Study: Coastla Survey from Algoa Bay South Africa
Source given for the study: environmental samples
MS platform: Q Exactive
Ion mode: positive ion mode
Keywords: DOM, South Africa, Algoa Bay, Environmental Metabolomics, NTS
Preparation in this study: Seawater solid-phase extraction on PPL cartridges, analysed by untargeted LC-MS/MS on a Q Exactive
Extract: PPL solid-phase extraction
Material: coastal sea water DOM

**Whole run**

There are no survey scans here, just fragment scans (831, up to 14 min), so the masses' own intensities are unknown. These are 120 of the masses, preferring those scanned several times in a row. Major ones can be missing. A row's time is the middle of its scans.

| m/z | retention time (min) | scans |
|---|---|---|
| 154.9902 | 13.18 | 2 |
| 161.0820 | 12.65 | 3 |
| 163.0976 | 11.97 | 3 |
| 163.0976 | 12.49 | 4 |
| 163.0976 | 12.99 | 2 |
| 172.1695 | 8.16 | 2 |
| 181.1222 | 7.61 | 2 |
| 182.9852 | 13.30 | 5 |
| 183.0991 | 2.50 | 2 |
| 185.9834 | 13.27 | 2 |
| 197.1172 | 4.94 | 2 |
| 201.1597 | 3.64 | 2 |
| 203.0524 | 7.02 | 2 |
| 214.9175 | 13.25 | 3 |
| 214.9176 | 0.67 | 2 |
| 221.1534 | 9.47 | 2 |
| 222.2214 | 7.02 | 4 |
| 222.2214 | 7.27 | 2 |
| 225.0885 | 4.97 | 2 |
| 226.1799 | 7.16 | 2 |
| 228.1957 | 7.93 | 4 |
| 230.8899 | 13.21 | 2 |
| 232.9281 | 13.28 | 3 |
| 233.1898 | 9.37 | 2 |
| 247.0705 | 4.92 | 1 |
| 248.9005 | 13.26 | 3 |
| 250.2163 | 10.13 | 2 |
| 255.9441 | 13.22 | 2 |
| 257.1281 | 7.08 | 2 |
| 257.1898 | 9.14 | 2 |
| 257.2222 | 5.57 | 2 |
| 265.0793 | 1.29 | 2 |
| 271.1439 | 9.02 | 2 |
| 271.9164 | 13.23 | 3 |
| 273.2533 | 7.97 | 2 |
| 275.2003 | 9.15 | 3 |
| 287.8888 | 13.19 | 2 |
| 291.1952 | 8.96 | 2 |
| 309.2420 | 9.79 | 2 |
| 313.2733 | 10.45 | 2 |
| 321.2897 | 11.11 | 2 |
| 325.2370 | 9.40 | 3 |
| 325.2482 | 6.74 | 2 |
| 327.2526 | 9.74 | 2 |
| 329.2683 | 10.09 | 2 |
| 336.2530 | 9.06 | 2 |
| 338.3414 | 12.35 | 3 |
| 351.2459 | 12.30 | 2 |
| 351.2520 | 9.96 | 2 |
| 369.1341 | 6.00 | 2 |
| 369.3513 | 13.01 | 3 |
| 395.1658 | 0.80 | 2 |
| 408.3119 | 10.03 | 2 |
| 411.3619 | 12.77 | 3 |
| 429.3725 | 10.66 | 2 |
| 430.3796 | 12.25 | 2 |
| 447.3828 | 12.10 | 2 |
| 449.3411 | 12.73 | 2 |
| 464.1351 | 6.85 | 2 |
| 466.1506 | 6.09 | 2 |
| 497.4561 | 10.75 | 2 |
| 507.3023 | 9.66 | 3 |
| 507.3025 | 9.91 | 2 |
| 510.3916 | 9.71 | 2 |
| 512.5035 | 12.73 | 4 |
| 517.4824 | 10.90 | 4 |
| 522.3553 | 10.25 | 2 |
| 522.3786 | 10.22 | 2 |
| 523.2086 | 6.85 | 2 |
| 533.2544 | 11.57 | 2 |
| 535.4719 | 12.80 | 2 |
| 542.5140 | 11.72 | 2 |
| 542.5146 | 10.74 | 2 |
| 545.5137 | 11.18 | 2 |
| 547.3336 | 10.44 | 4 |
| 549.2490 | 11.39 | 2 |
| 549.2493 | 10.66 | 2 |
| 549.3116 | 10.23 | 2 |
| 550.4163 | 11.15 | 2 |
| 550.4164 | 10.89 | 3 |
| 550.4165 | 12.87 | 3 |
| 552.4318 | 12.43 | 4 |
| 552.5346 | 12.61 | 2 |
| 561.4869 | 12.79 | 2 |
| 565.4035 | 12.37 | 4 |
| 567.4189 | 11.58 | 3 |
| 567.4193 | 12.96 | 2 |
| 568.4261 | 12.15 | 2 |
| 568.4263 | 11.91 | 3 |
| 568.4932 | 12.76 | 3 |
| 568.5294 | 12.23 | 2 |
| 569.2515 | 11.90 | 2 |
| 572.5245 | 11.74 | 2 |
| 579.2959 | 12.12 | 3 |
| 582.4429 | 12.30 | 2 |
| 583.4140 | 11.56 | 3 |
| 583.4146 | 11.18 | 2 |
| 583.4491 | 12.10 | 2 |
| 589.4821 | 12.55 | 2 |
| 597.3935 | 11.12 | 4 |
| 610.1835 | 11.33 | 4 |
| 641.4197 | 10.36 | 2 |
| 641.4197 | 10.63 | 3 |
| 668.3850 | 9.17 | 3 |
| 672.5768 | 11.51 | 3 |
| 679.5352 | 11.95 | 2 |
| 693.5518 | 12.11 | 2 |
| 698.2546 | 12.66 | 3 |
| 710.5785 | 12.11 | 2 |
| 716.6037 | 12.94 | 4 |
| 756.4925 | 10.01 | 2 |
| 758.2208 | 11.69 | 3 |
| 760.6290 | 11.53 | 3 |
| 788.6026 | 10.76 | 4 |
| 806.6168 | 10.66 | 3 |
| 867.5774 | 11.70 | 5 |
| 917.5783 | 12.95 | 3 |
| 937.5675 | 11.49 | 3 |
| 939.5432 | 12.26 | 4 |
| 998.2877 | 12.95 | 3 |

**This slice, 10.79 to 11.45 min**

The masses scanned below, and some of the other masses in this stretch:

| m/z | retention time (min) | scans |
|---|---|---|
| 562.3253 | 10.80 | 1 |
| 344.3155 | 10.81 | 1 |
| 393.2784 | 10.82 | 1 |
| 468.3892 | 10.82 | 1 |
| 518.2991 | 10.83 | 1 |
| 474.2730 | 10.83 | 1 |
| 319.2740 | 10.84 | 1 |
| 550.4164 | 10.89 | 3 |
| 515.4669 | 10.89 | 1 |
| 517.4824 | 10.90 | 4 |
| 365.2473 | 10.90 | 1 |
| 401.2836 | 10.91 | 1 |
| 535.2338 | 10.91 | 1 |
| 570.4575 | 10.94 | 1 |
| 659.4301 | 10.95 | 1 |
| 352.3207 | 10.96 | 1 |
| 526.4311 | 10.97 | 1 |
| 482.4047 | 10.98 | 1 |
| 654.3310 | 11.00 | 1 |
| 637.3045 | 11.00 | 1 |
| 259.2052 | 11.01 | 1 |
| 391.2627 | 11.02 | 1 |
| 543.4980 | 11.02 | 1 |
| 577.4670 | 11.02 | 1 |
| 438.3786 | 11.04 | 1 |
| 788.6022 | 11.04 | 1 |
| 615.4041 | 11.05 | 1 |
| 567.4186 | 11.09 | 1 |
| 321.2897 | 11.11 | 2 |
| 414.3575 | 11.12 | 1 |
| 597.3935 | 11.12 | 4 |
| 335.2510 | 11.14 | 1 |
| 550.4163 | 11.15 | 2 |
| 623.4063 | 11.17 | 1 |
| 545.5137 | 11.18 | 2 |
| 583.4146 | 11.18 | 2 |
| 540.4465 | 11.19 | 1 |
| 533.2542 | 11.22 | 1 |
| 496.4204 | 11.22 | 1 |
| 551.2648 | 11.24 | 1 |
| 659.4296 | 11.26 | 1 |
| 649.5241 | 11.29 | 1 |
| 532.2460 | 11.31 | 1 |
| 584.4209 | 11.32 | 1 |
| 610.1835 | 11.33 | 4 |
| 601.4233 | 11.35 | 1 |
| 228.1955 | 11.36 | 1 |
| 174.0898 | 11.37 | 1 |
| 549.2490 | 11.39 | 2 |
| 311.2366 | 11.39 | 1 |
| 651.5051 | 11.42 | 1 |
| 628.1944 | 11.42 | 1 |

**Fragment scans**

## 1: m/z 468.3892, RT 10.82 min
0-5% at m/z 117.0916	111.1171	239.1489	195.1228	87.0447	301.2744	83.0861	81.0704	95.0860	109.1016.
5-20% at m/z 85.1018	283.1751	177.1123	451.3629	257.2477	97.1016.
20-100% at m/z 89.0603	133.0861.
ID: Likely formula C24H50O7 ([M+NH4]+, ion C24H54NO7+). Estimated probability 0.82. Class: Organooxygen compounds.
Peak formulas, by exact mass: 85.1018 C6H13+; 97.1016 C7H13+; 257.2477 C16H33O2+; 283.1751 C12H27O7+ (C12H27N lost); 451.3629 C24H51O7+ (NH3 lost)
Candidates for C24H50O7 [M+NH4]+, with the chance of each: Hexaethylene glycol monododecyl ether, CCCCCCCCCCCCOCCOCCOCCOCCOCCOCCO, p=0.38; CCCCCCCCCCC(C)OCCOCCOCCOCCOCCOCCO (in silico), p=0.05; something else, p=0.57

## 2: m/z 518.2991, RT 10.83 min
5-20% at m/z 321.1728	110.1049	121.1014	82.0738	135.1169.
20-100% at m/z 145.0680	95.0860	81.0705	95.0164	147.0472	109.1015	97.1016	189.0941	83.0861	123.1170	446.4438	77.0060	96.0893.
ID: Small ions: 135.1169 C10H15+, 123.1170 C9H15+, 109.1015 C8H13+, 97.1016 C7H13+, 95.0860 C7H11+, 83.0861 C6H11+, 81.0705 C6H9+.

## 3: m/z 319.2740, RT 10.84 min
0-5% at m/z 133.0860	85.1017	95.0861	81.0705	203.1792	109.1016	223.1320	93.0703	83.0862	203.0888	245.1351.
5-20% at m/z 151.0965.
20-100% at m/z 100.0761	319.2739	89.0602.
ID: Best ion formula, uncertain: C20H35N2O+. Estimated probability 0.65.
Peak formulas, by exact mass: 100.0761 C5H10NO+; 319.2739 C20H35N2O+ precursor

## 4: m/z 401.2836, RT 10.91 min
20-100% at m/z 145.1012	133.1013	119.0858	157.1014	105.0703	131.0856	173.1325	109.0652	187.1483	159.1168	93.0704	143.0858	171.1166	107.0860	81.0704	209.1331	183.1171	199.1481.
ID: Candidate ion formulas, none certain: C29H37O+ 0.89. If C29H37O+: fragments: 209.1331 C16H17+, 199.1481 C15H19+, 187.1483 C14H19+, 183.1171 C14H15+, 173.1325 C13H17+, 171.1166 C13H15+, 159.1168 C12H15+, 157.1014 C12H13+, 145.1012 C11H13+, 143.0858 C11H11+, 133.1013 C10H13+, 131.0856 C10H11+, 119.0858 C9H11+, 109.0652 C7H9O+, 107.0860 C8H11+, 105.0703 C8H9+, 93.0704 C7H9+, 81.0704 C6H9+.

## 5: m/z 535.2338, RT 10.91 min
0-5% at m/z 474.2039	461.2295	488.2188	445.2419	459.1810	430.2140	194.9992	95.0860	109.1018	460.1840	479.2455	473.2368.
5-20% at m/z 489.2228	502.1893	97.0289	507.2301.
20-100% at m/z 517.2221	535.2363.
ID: Likely formula C32H30N4O4 ([M+H]+, ion C32H31N4O4+).

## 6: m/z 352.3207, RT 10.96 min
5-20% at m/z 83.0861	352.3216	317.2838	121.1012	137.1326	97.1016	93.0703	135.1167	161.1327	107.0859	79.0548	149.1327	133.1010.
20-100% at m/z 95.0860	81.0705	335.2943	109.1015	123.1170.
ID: Tentatively the lipid FA 22:3 (C22H38O2, [M+NH4]+). Estimated probability 0.55.
Peak formulas, by exact mass: 79.0548 C6H7+; 81.0705 C6H9+; 83.0861 C6H11+; 93.0703 C7H9+; 95.0860 C7H11+; 97.1016 C7H13+; 107.0859 C8H11+; 109.1015 C8H13+; 123.1170 C9H15+; 133.1010 C10H13+; 135.1167 C10H15+; 137.1326 C10H17+; 149.1327 C11H17+; 161.1327 C12H17+; 317.2838 C22H37O+ (H2O + NH3 lost); 335.2943 C22H39O2+ (NH3 lost); 352.3216 C22H42NO2+ precursor

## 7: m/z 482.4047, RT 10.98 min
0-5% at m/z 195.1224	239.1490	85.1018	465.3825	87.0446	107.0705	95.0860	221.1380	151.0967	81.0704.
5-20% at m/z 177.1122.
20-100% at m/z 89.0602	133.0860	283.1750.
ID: Likely formula C25H52O7 ([M+NH4]+, ion C25H56NO7+). Estimated probability 0.89. Class: Organooxygen compounds.
Peak formulas, by exact mass: 195.1224 C8H19O5+; 239.1490 C10H23O6+; 283.1750 C12H27O7+ (C13H29N lost)
Candidates for C25H52O7 [M+NH4]+, with the chance of each: CCCCCCCCCCCCCOCCOCCOCCOCCOCCOCCO, p=0.27; CCCCCCCCCCCC(C)OCCOCCOCCOCCOCCOCCO (in silico), p=0.08; something else, p=0.65

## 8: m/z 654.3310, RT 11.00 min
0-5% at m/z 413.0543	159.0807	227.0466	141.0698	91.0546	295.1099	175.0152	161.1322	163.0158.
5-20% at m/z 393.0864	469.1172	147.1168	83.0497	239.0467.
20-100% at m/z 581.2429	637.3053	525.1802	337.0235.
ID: Tentatively CC(C)(C)c1ccc(OP2(=O)OCC3(CO2)COP(=O)(Oc2ccc(C(C)(C)C)cc2C(C)(C)C)OC3)c(C(C)(C)C)c1 (C33H50O8P2, [M+NH4]+). Estimated probability 0.66. Class: Organic phosphoric acids and derivatives.
Peak formulas, by exact mass: 83.0497 C5H7O+; 147.1168 C11H15+; 239.0467 C11H12O4P+; 337.0235 C11H15O8P2+; 393.0864 C15H23O8P2+; 469.1172 C21H27O8P2+ (C12H27N lost); 525.1802 C25H35O8P2+ (C8H19N lost); 581.2429 C29H43O8P2+ (C4H11N lost); 637.3053 C33H51O8P2+ (NH3 lost)
Candidates for C33H50O8P2 [M+NH4]+, with the chance of each: CC(C)(C)c1ccc(OP2(=O)OCC3(CO2)COP(=O)(Oc2ccc(C(C)(C)C)cc2C(C)(C)C)OC3)c(C(C)(C)C)c1, p=0.66; something else, p=0.34

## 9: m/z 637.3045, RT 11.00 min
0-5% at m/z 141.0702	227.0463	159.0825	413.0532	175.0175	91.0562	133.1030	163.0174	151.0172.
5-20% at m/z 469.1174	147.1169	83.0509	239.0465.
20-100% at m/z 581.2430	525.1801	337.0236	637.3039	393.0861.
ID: Appears at about the same time as scan 8, and together they fit one molecule, C33H50O8P2, as [M+NH4]+ there and [M+H]+ here. Tentatively CC(C)(C)c1ccc(OP2(=O)OCC3(CO2)COP(=O)(Oc2ccc(C(C)(C)C)cc2C(C)(C)C)OC3)c(C(C)(C)C)c1 (C33H50O8P2, [M+H]+). Estimated probability 0.65. Class: Organic phosphoric acids and derivatives.
Peak formulas, by exact mass: 147.1169 C11H15+; 239.0465 C11H12O4P+; 337.0236 C11H15O8P2+; 393.0861 C15H23O8P2+; 469.1174 C21H27O8P2+ (C12H24 lost); 525.1801 C25H35O8P2+ (C8H16 lost); 581.2430 C29H43O8P2+ (C4H8 lost); 637.3039 C33H51O8P2+ precursor
Candidates for C33H50O8P2 [M+H]+, with the chance of each: CC(C)(C)c1ccc(OP2(=O)OCC3(CO2)COP(=O)(Oc2ccc(C(C)(C)C)cc2C(C)(C)C)OC3)c(C(C)(C)C)c1, p=0.65; something else, p=0.35

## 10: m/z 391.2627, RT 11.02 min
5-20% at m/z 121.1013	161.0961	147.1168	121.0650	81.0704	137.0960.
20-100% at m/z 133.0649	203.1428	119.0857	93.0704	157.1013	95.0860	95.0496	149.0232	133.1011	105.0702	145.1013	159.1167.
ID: Best ion formula, uncertain: C27H35O2+. Estimated probability 0.61.
Peak formulas, by exact mass: 81.0704 C6H9+; 93.0704 C7H9+; 95.0496 C6H7O+; 95.0860 C7H11+; 105.0702 C8H9+; 119.0857 C9H11+; 121.0650 C8H9O+; 133.0649 C9H9O+; 133.1011 C10H13+; 137.0960 C9H13O+; 145.1013 C11H13+; 147.1168 C11H15+; 157.1013 C12H13+; 159.1167 C12H15+; 161.0961 C11H13O+; 203.1428 C14H19O+ (C13H16O lost)
Candidates for C27H34O2 [M+H]+, with the chance of each: CC(C=CC=O)=CC=CC=C(C)C=CC=C(C)C=CC1=C(C)C(=O)CCC1(C)C (in silico), p=0.21; something else, p=0.79

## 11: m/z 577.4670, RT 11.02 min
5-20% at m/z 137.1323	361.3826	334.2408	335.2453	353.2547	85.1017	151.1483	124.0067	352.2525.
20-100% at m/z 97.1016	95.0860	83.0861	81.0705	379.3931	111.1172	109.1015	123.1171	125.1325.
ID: Likely CC(O)CCCCCCCCCCCCCCCCCCCCCC(O)CCOC1OC(CO)C(O)C(O)C1O or a close isomer (C32H64O8, [M+H]+). Estimated probability 0.77. Class: Fatty Acyls.
Peak formulas, by exact mass: 81.0705 C6H9+; 83.0861 C6H11+; 85.1017 C6H13+; 95.0860 C7H11+; 97.1016 C7H13+; 109.1015 C8H13+; 111.1172 C8H15+; 123.1171 C9H15+; 125.1325 C9H17+; 137.1323 C10H17+; 151.1483 C11H19+; 353.2547 C17H37O7+; 379.3931 C26H51O+ (C6H14O7 lost)

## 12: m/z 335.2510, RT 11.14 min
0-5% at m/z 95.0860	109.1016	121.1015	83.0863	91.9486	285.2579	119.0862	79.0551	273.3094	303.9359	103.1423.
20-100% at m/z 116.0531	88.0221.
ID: Candidate ion formulas, none certain: C20H35N2S+ 0.81. The first would be C20H34N2S as [M+H]+. If C20H35N2S+: assigned ions: 116.0531 C5H10NS+, 109.1016 C8H13+, 95.0860 C7H11+, 88.0221 C3H6NS+.

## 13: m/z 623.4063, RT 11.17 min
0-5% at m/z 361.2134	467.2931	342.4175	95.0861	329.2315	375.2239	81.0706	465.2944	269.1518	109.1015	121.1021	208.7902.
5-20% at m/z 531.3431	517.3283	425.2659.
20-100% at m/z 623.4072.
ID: Likely formula C40H56O4 ([M+Na]+, ion C40H56NaO4+).

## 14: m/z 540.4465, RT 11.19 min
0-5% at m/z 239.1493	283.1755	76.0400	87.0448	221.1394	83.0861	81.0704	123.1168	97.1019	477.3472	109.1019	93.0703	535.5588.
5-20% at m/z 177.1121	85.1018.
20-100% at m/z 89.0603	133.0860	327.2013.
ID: Tentatively CCCCCCCCCCCCCCOCCOCCOCCOCCOCCOCCOCCO or a related isomer (C28H58O8, [M+NH4]+). Estimated probability 0.60. Class: Organooxygen compounds.
Peak formulas, by exact mass: 85.1018 C6H13+; 239.1493 C10H23O6+; 283.1755 C12H27O7+; 327.2013 C14H31O8+

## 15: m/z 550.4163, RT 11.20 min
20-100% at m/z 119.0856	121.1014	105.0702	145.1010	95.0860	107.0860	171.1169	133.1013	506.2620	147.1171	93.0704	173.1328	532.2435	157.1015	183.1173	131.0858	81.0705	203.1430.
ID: Small ions: 173.1328 C13H17+, 171.1169 C13H15+, 157.1015 C12H13+, 147.1171 C11H15+, 145.1010 C11H13+, 133.1013 C10H13+, 131.0858 C10H11+, 119.0856 C9H11+, 107.0860 C8H11+, 105.0702 C8H9+, 95.0860 C7H11+, 93.0704 C7H9+.

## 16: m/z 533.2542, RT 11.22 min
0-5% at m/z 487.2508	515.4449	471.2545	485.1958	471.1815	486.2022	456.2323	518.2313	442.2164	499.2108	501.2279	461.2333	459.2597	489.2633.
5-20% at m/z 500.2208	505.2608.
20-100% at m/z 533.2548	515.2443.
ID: Likely formula C33H32N4O3 ([M+H]+, ion C33H33N4O3+). Estimated probability 0.81. Class: Tetrapyrroles and derivatives.
Peak formulas, by exact mass: 471.2545 C32H31N4+ (CH2O3 lost); 487.2508 C32H31N4O+ (CH2O2 lost); 500.2208 C32H28N4O2+•; 505.2608 C32H33N4O2+ (CO lost); 515.2443 C33H31N4O2+ (H2O lost); 533.2548 C33H33N4O3+ precursor

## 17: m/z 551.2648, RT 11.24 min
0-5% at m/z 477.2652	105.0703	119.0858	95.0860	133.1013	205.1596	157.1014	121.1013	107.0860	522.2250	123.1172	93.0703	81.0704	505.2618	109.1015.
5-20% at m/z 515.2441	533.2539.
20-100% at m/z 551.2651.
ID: Best ion formula, uncertain: C33H35N4O4+. This ion alone may not settle the call. Estimated probability 0.78.
Peak formulas, by exact mass: 81.0704 C6H9+; 93.0703 C7H9+; 95.0860 C7H11+; 105.0703 C8H9+; 107.0860 C8H11+; 109.1015 C8H13+; 119.0858 C9H11+; 123.1172 C9H15+; 133.1013 C10H13+; 157.1014 C12H13+; 205.1596 C14H21O+; 477.2652 C31H33N4O+ (C2H2O3 lost); 505.2618 C32H33N4O2+ (CH2O2 lost); 515.2441 C33H31N4O2+ (2 H2O lost); 551.2651 C33H35N4O4+ precursor

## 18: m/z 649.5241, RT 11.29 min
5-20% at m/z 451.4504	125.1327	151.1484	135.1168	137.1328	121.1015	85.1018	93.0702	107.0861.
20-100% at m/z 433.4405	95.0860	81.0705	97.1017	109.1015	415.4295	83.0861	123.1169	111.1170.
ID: Composition C36H73O9+; not identified further. Estimated probability 0.99. Class: Fatty Acyls.
Peak formulas, by exact mass: 81.0705 C6H9+; 83.0861 C6H11+; 85.1018 C6H13+; 93.0702 C7H9+; 95.0860 C7H11+; 97.1017 C7H13+; 107.0861 C8H11+; 109.1015 C8H13+; 111.1170 C8H15+; 123.1169 C9H15+; 125.1327 C9H17+; 135.1168 C10H15+; 137.1328 C10H17+; 151.1484 C11H19+

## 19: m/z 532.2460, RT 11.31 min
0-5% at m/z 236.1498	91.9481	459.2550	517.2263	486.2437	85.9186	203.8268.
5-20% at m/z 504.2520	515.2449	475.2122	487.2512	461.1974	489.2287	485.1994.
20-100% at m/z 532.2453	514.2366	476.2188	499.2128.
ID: Losses from the precursor: H2O to 514.2366, CO to 504.2520.

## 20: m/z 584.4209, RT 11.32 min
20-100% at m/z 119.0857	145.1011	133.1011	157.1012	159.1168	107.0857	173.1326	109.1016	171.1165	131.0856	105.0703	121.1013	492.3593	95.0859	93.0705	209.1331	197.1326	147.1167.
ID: Candidate ion formulas, none certain: C38H54N3O2+ 0.45. Small ions: 173.1326 C13H17+, 159.1168 C12H15+, 157.1012 C12H13+, 147.1167 C11H15+, 145.1011 C11H13+, 133.1011 C10H13+, 131.0856 C10H11+, 119.0857 C9H11+, 109.1016 C8H13+, 107.0857 C8H11+, 105.0703 C8H9+, 95.0859 C7H11+, 93.0705 C7H9+.

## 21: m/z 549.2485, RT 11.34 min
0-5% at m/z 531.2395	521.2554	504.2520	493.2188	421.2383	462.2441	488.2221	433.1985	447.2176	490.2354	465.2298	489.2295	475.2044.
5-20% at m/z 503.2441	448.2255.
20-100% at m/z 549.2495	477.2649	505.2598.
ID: Tentatively C=Cc1c(C)c2cc3nc4c5c6nc(cc7[nH]c(cc1[nH]2)c(C)c7CC)C(C)=C6C(=O)OC5(O)C(=O)CCC4C3C or a related isomer (C33H32N4O4, [M+H]+). Estimated probability 0.51. Class: Tetrapyrroles and derivatives.
Peak formulas, by exact mass: 448.2255 C29H28N4O+•; 462.2441 C32H32NO2+ (CHN3O2 lost); 477.2649 C31H33N4O+ (C2O3 lost); 503.2441 C32H31N4O2+ (CH2O2 lost); 505.2598 C32H33N4O2+ (CO2 lost); 521.2554 C32H33N4O3+ (CO lost); 531.2395 C33H31N4O3+ (H2O lost); 549.2495 C33H33N4O4+ precursor
Candidates for C33H32N4O4 [M+H]+, with the chance of each: C=Cc1c(C)c2cc3nc4c5c6nc(cc7[nH]c(cc1[nH]2)c(C)c7CC)C(C)=C6C(=O)OC5(O)C(=O)CCC4C3C, p=0.35; C=CC1=C(C)c2cc3[nH]c(c4c5[nH]c(cc6nc(cc1n2)C(C)=C6CC)c(C)c5C(=O)OC4=O)C(CCC=O)C3C (in silico), p=0.04; something else, p=0.61

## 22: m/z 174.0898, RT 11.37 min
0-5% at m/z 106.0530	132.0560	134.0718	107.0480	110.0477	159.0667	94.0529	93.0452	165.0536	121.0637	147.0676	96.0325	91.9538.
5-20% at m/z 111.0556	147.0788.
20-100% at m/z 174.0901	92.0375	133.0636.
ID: Losses from the precursor: HCN to 147.0788. Small ions: 159.0667 C8H7N4+, 134.0718 C7H8N3+, 132.0560 C7H6N3+.

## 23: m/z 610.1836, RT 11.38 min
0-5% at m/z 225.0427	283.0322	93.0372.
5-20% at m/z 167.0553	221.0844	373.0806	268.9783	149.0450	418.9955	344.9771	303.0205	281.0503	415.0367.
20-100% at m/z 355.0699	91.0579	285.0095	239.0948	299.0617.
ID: Likely siloxane background ion. Estimated probability 0.95.

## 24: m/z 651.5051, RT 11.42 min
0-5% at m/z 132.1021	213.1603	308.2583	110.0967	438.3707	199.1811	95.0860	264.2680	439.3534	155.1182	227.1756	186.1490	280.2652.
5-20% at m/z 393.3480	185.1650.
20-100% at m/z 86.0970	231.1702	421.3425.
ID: Likely formula C36H66N4O6 ([M+H]+, ion C36H67N4O6+). Estimated probability 0.86. Class: Peptidomimetics.
Peak formulas, by exact mass: 86.0970 C5H12N+; 132.1021 C6H14NO2+; 185.1650 C10H21N2O+; 213.1603 C11H21N2O2+; 231.1702 C11H23N2O3+; 393.3480 C24H45N2O2+; 421.3425 C25H45N2O3+

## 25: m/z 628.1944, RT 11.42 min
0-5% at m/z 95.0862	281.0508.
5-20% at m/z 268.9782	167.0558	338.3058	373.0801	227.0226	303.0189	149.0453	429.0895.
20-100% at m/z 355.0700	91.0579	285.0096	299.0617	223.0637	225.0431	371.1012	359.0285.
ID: Likely siloxane background ion. Estimated probability 0.95.

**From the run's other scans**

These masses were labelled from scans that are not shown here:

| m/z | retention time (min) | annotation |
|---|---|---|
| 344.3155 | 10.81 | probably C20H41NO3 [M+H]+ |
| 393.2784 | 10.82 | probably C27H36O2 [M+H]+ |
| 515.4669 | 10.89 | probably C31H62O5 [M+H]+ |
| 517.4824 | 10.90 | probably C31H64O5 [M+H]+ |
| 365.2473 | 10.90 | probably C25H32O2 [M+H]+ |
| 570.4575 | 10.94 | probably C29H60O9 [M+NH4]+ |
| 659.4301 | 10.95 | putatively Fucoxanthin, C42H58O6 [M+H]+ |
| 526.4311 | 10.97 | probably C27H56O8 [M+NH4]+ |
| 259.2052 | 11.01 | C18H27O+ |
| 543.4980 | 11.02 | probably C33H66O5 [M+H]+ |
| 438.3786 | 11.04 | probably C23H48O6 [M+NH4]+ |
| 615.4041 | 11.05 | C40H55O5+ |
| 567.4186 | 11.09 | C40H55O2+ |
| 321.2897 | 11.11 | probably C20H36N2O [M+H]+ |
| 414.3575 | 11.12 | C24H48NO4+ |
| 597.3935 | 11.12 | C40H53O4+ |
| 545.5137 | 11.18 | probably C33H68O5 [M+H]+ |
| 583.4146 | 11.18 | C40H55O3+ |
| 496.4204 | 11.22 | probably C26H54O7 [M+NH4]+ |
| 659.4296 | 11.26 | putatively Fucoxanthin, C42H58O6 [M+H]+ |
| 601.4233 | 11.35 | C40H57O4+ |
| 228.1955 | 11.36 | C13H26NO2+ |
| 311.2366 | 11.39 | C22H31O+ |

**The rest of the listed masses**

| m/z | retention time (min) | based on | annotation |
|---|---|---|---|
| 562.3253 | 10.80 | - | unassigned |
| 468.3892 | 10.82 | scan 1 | probably C24H50O7 [M+NH4]+ |
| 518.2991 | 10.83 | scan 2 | unassigned |
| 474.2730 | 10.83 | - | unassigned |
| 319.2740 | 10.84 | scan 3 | tentatively C20H35N2O+ |
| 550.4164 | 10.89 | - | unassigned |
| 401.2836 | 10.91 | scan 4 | unassigned |
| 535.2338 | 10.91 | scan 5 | probably C32H30N4O4 [M+H]+ |
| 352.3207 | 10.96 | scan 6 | tentatively FA 22:3, C22H38O2 [M+NH4]+ |
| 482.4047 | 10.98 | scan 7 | probably C25H52O7 [M+NH4]+ |
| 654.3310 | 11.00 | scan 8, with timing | probably [M+NH4]+ of the molecule that gives 637.3045 (C33H50O8P2), usually a lab contaminant |
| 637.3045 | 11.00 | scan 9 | tentatively CC(C)(C)c1ccc(OP2(=O)OCC3(CO2)COP(=O)(Oc2ccc(C(C)(C)C)cc2C(C)(C)C)OC3)c(C(C)(C)C)c1, C33H50O8P2 [M+H]+, usually a lab contaminant |
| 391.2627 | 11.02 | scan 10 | tentatively C27H35O2+ |
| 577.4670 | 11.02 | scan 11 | likely CC(O)CCCCCCCCCCCCCCCCCCCCCC(O)CCOC1OC(CO)C(O)C(O)C1O or an isomer, C32H64O8 [M+H]+ |
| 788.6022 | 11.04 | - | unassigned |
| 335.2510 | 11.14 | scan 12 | unassigned |
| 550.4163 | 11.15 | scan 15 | unassigned |
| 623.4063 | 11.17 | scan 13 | probably C40H56O4 [M+Na]+ |
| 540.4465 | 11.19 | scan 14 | tentatively CCCCCCCCCCCCCCOCCOCCOCCOCCOCCOCCOCCO or an isomer, C28H58O8 [M+NH4]+, usually a lab contaminant |
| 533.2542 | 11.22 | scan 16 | probably C33H32N4O3 [M+H]+ |
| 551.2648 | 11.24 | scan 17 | tentatively C33H35N4O4+ |
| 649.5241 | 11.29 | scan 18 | C36H73O9+ |
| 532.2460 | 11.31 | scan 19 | unassigned |
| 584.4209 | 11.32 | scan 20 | unassigned |
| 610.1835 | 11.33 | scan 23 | probably a siloxane background ion |
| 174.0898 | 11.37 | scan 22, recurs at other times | unassigned (perhaps background, or a peak's tail) |
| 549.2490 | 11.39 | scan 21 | tentatively C=Cc1c(C)c2cc3nc4c5c6nc(cc7[nH]c(cc1[nH]2)c(C)c7CC)C(C)=C6C(=O)OC5(O)C(=O)CCC4C3C or an isomer, C33H32N4O4 [M+H]+ |
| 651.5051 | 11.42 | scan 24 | probably C36H66N4O6 [M+H]+ |
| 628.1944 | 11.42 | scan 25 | probably a siloxane background ion |

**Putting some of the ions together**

- At 11.00 min, 2 masses probably come from one molecule, tentatively CC(C)(C)c1ccc(OP2(=O)OCC3(CO2)COP(=O)(Oc2ccc(C(C)(C)C)cc2C(C)(C)C)OC3)c(C(C)(C)C)c1 (C33H50O8P2), usually a lab contaminant: 637.3045 [M+H]+ and 654.3310 [M+NH4]+.